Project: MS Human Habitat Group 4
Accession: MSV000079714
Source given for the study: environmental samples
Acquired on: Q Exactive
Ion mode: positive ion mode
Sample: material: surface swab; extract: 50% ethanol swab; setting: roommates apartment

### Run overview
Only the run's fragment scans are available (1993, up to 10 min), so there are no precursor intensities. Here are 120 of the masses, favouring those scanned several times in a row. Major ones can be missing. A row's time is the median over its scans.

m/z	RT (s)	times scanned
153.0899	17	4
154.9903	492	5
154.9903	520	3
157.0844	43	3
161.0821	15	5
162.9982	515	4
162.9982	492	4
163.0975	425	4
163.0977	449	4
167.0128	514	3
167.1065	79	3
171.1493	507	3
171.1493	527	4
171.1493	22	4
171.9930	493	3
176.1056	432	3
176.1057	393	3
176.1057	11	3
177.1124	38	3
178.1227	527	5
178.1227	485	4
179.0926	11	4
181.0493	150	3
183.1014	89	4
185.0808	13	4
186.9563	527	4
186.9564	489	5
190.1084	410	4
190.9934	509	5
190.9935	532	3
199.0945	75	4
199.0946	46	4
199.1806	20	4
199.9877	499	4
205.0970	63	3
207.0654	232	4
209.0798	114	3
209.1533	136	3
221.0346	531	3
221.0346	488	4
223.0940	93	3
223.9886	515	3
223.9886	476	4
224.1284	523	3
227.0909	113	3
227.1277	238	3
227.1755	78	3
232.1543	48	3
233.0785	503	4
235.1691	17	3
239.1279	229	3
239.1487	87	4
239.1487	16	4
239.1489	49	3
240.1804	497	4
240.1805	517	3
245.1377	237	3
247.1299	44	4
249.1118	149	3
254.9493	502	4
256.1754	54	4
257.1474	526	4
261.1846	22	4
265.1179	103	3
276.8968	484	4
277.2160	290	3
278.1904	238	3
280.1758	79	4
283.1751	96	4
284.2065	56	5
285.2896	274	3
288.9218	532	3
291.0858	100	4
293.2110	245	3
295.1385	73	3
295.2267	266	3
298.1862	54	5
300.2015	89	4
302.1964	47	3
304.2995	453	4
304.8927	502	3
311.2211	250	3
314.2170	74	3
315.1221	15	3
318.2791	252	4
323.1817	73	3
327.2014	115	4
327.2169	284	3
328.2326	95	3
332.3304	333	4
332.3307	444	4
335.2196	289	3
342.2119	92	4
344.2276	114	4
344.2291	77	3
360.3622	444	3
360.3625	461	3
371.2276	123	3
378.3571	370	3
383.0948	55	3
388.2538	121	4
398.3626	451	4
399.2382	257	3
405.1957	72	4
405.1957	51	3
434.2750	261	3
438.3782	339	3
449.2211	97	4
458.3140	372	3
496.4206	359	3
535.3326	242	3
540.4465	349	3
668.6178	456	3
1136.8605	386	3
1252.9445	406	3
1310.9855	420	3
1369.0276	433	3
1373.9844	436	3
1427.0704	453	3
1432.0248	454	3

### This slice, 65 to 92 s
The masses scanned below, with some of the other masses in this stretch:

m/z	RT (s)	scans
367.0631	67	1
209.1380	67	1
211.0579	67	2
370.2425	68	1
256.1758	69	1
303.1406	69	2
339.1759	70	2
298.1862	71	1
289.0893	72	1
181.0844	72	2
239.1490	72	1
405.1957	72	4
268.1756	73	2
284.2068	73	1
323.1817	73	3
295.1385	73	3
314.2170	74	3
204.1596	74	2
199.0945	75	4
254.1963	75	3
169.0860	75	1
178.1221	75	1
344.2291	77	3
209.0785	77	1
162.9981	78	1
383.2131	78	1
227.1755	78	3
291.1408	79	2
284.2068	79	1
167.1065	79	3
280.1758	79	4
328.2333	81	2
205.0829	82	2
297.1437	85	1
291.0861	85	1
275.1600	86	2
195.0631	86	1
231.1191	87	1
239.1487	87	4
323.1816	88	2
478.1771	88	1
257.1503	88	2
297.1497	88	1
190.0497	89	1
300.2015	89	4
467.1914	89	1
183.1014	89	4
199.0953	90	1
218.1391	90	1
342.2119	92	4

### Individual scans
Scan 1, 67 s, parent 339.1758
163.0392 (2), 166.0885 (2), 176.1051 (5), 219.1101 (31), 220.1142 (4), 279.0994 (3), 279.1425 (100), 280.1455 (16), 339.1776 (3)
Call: Formula candidates: C13H27N2O8+ 0.24. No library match.

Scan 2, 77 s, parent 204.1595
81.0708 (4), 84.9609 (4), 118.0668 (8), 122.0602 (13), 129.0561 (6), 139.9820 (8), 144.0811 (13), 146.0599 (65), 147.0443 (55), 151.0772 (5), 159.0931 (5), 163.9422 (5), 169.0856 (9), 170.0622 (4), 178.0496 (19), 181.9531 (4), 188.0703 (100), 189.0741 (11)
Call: Ion formula C10H22NO3+; adduct and structure open. A better scan would help confirm this. Some main peaks are unassigned, so the spectrum may be mixed.

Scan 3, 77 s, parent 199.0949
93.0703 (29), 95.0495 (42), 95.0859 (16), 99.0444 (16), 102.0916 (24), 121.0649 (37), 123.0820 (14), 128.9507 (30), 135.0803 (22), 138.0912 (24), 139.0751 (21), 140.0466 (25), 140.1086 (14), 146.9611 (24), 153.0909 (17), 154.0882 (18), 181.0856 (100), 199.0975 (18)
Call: Likely formula C10H14O4 ([M+H]+, ion C10H15O4+).
Peaks:
93.0703 C7H9+
95.0495 C6H7O+
95.0859 C7H11+
99.0444 C5H7O2+
121.0649 C8H9O+
135.0803 C9H11O+
139.0751 C8H11O2+
140.0466 C7H8O3+•
153.0909 C9H13O2+
181.0856 C10H13O3+
199.0975 C10H15O4+ (precursor)

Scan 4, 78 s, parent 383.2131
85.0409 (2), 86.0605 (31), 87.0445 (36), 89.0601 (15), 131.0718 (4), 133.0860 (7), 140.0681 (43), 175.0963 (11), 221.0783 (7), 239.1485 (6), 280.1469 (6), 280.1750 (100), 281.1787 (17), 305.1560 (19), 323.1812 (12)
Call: Fragments with one fitting formula: 89.0601 C4H9O2+, 87.0445 C4H7O2+, 86.0605 C4H8NO+. No confident formula. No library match.

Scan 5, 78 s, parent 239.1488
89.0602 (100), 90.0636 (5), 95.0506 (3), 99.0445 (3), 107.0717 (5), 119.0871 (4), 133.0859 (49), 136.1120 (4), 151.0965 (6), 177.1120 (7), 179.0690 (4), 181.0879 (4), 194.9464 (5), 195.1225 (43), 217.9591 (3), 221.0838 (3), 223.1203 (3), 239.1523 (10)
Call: Ion formula C10H23O6+; adduct and structure open. Likely class: Organooxygen compounds. May be an in-source fragment.
Peaks:
89.0602 C4H9O2+
151.0965 C6H15O4+
195.1225 C8H19O5+

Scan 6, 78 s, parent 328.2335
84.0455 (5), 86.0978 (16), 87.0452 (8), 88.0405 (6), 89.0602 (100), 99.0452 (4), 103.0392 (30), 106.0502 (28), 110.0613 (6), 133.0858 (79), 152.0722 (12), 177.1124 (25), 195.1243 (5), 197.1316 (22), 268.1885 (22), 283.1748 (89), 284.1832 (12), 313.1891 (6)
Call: Best ion formula, uncertain: C14H34NO7+. Likely class: Organooxygen compounds.
Peaks:
89.0602 C4H9O2+
103.0392 C4H7O3+
283.1748 C12H27O7+

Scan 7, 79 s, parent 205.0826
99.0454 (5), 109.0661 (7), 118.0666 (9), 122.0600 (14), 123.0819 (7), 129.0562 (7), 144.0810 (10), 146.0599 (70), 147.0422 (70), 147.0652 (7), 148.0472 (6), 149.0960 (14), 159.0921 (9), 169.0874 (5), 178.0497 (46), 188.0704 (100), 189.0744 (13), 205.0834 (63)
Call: Best ion formula, uncertain: C10H14NaO3+. Some main peaks are unassigned, so the spectrum may be mixed.

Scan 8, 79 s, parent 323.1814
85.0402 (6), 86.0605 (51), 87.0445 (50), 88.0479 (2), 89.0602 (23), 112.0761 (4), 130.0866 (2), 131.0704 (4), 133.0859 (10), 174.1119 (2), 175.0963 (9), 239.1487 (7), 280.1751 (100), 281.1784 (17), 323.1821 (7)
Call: Neutral losses: HNCO to 280.1751. Fragments with one fitting formula: 89.0602 C4H9O2+, 87.0445 C4H7O2+, 86.0605 C4H8NO+, 85.0402 C3H5N2O+. Formula candidates: C13H27N2O7+ 0.27; C14H31N2O2S2+ 0.12. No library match.

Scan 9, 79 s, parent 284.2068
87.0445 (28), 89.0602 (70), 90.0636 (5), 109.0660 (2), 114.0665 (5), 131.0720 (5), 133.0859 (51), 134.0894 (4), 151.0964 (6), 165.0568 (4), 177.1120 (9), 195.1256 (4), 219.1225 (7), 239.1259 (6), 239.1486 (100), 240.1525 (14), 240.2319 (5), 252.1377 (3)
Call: Tentatively 3,6,9,12,15-Pentaoxaheptadecan-1-ol, CCOCCOCCOCCOCCOCCO (C12H26O6, [M+NH4]+).
Ranked candidates for C12H26O6 [M+NH4]+:
3,6,9,12,15-Pentaoxaheptadecan-1-ol, CCOCCOCCOCCOCCOCCO: 0.53
none of these: 0.47
Peaks:
87.0445 C4H7O2+
89.0602 C4H9O2+
151.0964 C6H15O4+
239.1486 C10H23O6+

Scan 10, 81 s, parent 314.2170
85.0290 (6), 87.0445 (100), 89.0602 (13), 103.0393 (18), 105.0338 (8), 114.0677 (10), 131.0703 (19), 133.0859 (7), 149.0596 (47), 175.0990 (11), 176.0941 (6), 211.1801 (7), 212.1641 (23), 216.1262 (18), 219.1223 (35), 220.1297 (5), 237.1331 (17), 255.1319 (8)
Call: Best ion formula, uncertain: C13H32NO7+. This ion alone may not settle the call.
Peaks:
85.0290 C4H5O2+
87.0445 C4H7O2+
89.0602 C4H9O2+
103.0393 C4H7O3+
105.0338 C7H5O+
131.0703 C6H11O3+
149.0596 C9H9O2+
212.1641 C12H22NO2+
219.1223 C10H19O5+
237.1331 C10H21O6+

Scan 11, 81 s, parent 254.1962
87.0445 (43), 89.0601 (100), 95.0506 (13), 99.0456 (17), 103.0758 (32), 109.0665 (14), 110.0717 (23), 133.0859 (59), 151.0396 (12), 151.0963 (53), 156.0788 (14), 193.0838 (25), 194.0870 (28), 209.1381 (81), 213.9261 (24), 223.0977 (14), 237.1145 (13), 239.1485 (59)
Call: Likely formula C11H24O5 ([M+NH4]+, ion C11H28NO5+).
Peaks:
87.0445 C4H7O2+
89.0601 C4H9O2+
103.0758 C5H11O2+
151.0963 C6H15O4+
209.1381 C9H21O5+

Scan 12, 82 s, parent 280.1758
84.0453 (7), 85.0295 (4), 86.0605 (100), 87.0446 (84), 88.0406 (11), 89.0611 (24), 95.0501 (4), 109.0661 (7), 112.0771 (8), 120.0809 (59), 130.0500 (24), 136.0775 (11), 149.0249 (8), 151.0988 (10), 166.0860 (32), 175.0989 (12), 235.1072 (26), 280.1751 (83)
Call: Formula candidates: C12H26NO6+ 0.54. Under C12H26NO6+: peaks explained: 166.0860 C9H12NO2+, 95.0501 C6H7O+, 87.0446 C4H7O2+. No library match.

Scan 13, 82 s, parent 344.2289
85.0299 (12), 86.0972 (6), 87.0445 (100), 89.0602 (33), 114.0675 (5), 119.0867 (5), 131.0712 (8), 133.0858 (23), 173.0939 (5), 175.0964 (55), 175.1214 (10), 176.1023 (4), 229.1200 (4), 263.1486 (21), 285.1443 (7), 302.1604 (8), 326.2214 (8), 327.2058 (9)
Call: Likely heptaethylene glycol, OCCOCCOCCOCCOCCOCCOCCO (C14H30O8, [M+NH4]+). Likely class: Organooxygen compounds.
Ranked candidates for C14H30O8 [M+NH4]+:
heptaethylene glycol, OCCOCCOCCOCCOCCOCCOCCO: 0.81
none of these: 0.19
Peaks:
87.0445 C4H7O2+
89.0602 C4H9O2+
131.0712 C6H11O3+
175.0964 C8H15O4+
263.1486 C12H23O6+

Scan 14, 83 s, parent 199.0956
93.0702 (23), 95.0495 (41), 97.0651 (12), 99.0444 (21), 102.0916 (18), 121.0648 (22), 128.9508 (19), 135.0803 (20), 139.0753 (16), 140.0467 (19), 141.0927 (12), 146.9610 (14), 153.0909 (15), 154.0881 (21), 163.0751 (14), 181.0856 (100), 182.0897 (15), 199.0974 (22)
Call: Likely formula C10H14O4 ([M+H]+, ion C10H15O4+).
Peaks:
93.0702 C7H9+
95.0495 C6H7O+
97.0651 C6H9O+
99.0444 C5H7O2+
121.0648 C8H9O+
135.0803 C9H11O+
139.0753 C8H11O2+
140.0467 C7H8O3+•
153.0909 C9H13O2+
163.0751 C10H11O2+
181.0856 C10H13O3+
199.0974 C10H15O4+ (precursor)

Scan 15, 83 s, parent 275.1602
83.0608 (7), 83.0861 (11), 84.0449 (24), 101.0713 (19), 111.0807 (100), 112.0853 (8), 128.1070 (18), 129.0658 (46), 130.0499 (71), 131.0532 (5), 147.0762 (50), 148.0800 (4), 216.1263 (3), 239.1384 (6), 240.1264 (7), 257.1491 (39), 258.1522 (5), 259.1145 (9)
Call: Likely formula C12H22N2O5 ([M+H]+, ion C12H23N2O5+). Likely class: Carboxylic acids and derivatives.
Peaks:
83.0608 C4H7N2+
83.0861 C6H11+
84.0449 C4H6NO+
101.0713 C4H9N2O+
111.0807 C7H11O+
128.1070 C7H14NO+
129.0658 C5H9N2O2+
130.0499 C5H8NO3+
147.0762 C5H11N2O3+
239.1384 C12H19N2O3+
257.1491 C12H21N2O4+

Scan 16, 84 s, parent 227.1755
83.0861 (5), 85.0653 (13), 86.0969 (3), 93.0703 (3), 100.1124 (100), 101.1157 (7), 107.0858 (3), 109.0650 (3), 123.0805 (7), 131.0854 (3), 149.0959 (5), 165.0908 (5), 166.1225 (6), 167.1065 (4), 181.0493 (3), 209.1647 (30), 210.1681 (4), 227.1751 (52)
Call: Ion formula C12H23N2O2+; adduct and structure open.
Peaks:
83.0861 C6H11+
85.0653 C5H9O+
100.1124 C6H14N+
123.0805 C8H11O+
149.0959 C10H13O+
166.1225 C10H16NO+
209.1647 C12H21N2O+
227.1751 C12H23N2O2+ (precursor)

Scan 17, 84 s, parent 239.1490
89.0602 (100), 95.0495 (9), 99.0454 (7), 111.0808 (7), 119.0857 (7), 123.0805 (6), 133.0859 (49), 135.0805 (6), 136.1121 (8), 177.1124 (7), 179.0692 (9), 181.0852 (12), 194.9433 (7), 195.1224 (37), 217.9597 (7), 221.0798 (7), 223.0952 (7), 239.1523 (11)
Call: Ion formula C10H23O6+; adduct and structure open. May be an in-source fragment.
Peaks:
89.0602 C4H9O2+
95.0495 C6H7O+
111.0808 C7H11O+
119.0857 C9H11+
123.0805 C8H11O+
135.0805 C9H11O+
195.1224 C8H19O5+

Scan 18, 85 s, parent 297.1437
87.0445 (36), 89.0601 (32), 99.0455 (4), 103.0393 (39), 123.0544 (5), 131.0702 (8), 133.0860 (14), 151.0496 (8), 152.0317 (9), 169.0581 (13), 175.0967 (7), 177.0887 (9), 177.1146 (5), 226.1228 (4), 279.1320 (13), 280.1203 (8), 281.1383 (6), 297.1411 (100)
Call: Reads as magnesium adduct ion (MgC10H26N2O4Cl+).

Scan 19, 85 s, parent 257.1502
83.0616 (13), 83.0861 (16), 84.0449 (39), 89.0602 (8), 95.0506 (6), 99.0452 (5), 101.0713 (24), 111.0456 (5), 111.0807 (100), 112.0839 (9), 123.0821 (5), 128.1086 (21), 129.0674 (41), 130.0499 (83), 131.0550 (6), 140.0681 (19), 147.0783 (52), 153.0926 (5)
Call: Elutes with scan 15, and together they fit one molecule, C12H22N2O5, as [M+H]+ there and [M+H-H2O]+ here. The ion is then C12H21N2O4+.
Ranked candidates for C12H20N2O4 [M+H]+:
N(2)-[(2E)-3-methylhex-2-enoyl]-glutamine, CCCC(C)=CC(=O)NC(CCC(N)=O)C(=O)O: 0.07
5-amino-2-(hept-2-enoylamino)-5-oxopentanoic acid, CCCCC=CC(=O)NC(CCC(N)=O)C(=O)O (in silico): 0.05
none of these: 0.88
Peaks:
83.0861 C6H11+
84.0449 C4H6NO+
89.0602 C4H9O2+
101.0713 C4H9N2O+
111.0807 C7H11O+
130.0499 C5H8NO3+

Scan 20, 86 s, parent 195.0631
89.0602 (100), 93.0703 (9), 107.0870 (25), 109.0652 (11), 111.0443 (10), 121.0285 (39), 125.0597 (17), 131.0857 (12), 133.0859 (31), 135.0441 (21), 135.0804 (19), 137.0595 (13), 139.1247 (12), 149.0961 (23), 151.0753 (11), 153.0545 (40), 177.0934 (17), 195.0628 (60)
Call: Fragments with one fitting formula: 111.0443 C6H7O2+, 109.0652 C7H9O+, 93.0703 C7H9+, 89.0602 C4H9O2+. No confident formula. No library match.

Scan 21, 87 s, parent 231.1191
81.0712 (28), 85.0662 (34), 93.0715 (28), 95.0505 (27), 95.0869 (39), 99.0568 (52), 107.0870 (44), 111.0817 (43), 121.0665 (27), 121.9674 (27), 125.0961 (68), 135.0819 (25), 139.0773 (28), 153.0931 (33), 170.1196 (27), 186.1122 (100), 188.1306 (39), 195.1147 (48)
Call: No confident formula. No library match.

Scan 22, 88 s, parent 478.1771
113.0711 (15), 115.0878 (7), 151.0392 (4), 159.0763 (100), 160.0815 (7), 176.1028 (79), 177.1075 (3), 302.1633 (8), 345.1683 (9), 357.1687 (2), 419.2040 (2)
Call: Fragments with one fitting formula: 159.0763 C6H11N2O3+, 113.0711 C5H9N2O+. No confident formula. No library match.

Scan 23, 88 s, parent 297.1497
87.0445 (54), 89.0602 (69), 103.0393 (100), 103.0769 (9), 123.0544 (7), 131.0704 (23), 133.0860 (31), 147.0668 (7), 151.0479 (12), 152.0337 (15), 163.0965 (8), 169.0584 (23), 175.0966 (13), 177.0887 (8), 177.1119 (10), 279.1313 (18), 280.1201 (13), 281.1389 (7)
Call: Reads as magnesium adduct ion (MgC10H24N3O4Na+).

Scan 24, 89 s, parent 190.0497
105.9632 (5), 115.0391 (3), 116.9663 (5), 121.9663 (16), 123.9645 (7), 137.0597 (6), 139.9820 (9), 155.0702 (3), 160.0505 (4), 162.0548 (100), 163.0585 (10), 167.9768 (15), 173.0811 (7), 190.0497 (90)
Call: Likely Kynurenic acid, O=C(O)c1cc(=O)c2ccccc2[nH]1 (C10H7NO3, [M+H]+). Likely class: Quinolines and derivatives.
Ranked candidates for C10H7NO3 [M+H]+:
Kynurenic acid, O=C(O)c1cc(=O)c2ccccc2[nH]1: 0.78
none of these: 0.22
Peaks:
162.0548 C9H8NO2+
190.0497 C10H8NO3+ (precursor)

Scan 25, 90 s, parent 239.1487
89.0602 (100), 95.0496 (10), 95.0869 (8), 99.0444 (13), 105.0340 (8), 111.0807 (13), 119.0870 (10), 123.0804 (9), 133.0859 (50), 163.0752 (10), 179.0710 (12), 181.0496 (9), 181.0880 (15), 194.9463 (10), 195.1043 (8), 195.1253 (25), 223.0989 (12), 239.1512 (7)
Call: Tentatively pentaethylene glycol, OCCOCCOCCOCCOCCO or a related isomer (C10H22O6, [M+H]+).
Ranked candidates for C10H22O6 [M+H]+:
pentaethylene glycol, OCCOCCOCCOCCOCCO: 0.43
none of these: 0.57
Peaks:
89.0602 C4H9O2+
95.0496 C6H7O+
99.0444 C5H7O2+
105.0340 C7H5O+
111.0807 C7H11O+
123.0804 C8H11O+
239.1512 C10H23O6+ (precursor)

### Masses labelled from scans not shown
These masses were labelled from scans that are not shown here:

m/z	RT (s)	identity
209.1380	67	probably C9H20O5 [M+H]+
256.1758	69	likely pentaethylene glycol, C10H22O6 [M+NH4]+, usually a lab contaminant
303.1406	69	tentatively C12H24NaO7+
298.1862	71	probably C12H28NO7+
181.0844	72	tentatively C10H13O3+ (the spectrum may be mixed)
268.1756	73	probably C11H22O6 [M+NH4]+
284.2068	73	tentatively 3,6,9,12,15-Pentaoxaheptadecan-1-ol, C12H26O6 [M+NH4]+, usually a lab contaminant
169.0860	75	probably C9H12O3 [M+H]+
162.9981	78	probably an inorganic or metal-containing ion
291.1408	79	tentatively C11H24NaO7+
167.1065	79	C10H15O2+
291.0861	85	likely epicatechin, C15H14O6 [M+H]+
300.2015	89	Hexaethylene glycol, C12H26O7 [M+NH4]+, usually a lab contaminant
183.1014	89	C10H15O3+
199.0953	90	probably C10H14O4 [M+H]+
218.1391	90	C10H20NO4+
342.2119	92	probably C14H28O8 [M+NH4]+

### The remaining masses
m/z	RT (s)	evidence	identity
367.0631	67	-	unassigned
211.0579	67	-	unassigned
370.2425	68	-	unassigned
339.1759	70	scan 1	unassigned
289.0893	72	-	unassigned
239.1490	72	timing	probably [M+H]+ of the molecule that gives 256.1758 (likely pentaethylene glycol), usually a lab contaminant
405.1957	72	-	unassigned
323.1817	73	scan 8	unassigned
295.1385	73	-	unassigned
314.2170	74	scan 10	tentatively C13H32NO7+
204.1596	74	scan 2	probably C10H22NO3+ (the spectrum may be mixed)
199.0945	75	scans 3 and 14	probably C10H14O4 [M+H]+
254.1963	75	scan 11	probably C11H24O5 [M+NH4]+
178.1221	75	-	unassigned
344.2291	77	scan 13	likely heptaethylene glycol, C14H30O8 [M+NH4]+, usually a lab contaminant
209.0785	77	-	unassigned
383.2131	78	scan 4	unassigned
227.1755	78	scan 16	C12H23N2O2+
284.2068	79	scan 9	tentatively 3,6,9,12,15-Pentaoxaheptadecan-1-ol, C12H26O6 [M+NH4]+, usually a lab contaminant
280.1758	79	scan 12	unassigned
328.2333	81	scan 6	tentatively C14H34NO7+, in a PEG-type series, so probably a contaminant
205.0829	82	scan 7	tentatively C10H14NaO3+ (the spectrum may be mixed)
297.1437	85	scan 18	probably a magnesium adduct ion
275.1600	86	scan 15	probably C12H22N2O5 [M+H]+
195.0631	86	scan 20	unassigned
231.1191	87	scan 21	unassigned
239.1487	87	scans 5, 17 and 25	tentatively pentaethylene glycol or an isomer, C10H22O6 [M+H]+, usually a lab contaminant
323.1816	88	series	probably a PEG-type polymer or detergent, in a series with steps of C2H4O
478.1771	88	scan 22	unassigned
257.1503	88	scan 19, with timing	probably [M+H-H2O]+ of the molecule that gives 275.1600 (C12H22N2O5)
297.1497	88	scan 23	probably a magnesium adduct ion
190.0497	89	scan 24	likely Kynurenic acid, C10H7NO3 [M+H]+
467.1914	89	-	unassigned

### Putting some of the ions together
- At 69 s, 2 masses probably come from one molecule, likely pentaethylene glycol (C10H22O6), usually a lab contaminant: 256.1758 [M+NH4]+ and 239.1490 [M+H]+.
- At 86 s, 2 masses probably come from one molecule, C12H22N2O5: 275.1600 [M+H]+ and 257.1503 [M+H-H2O]+.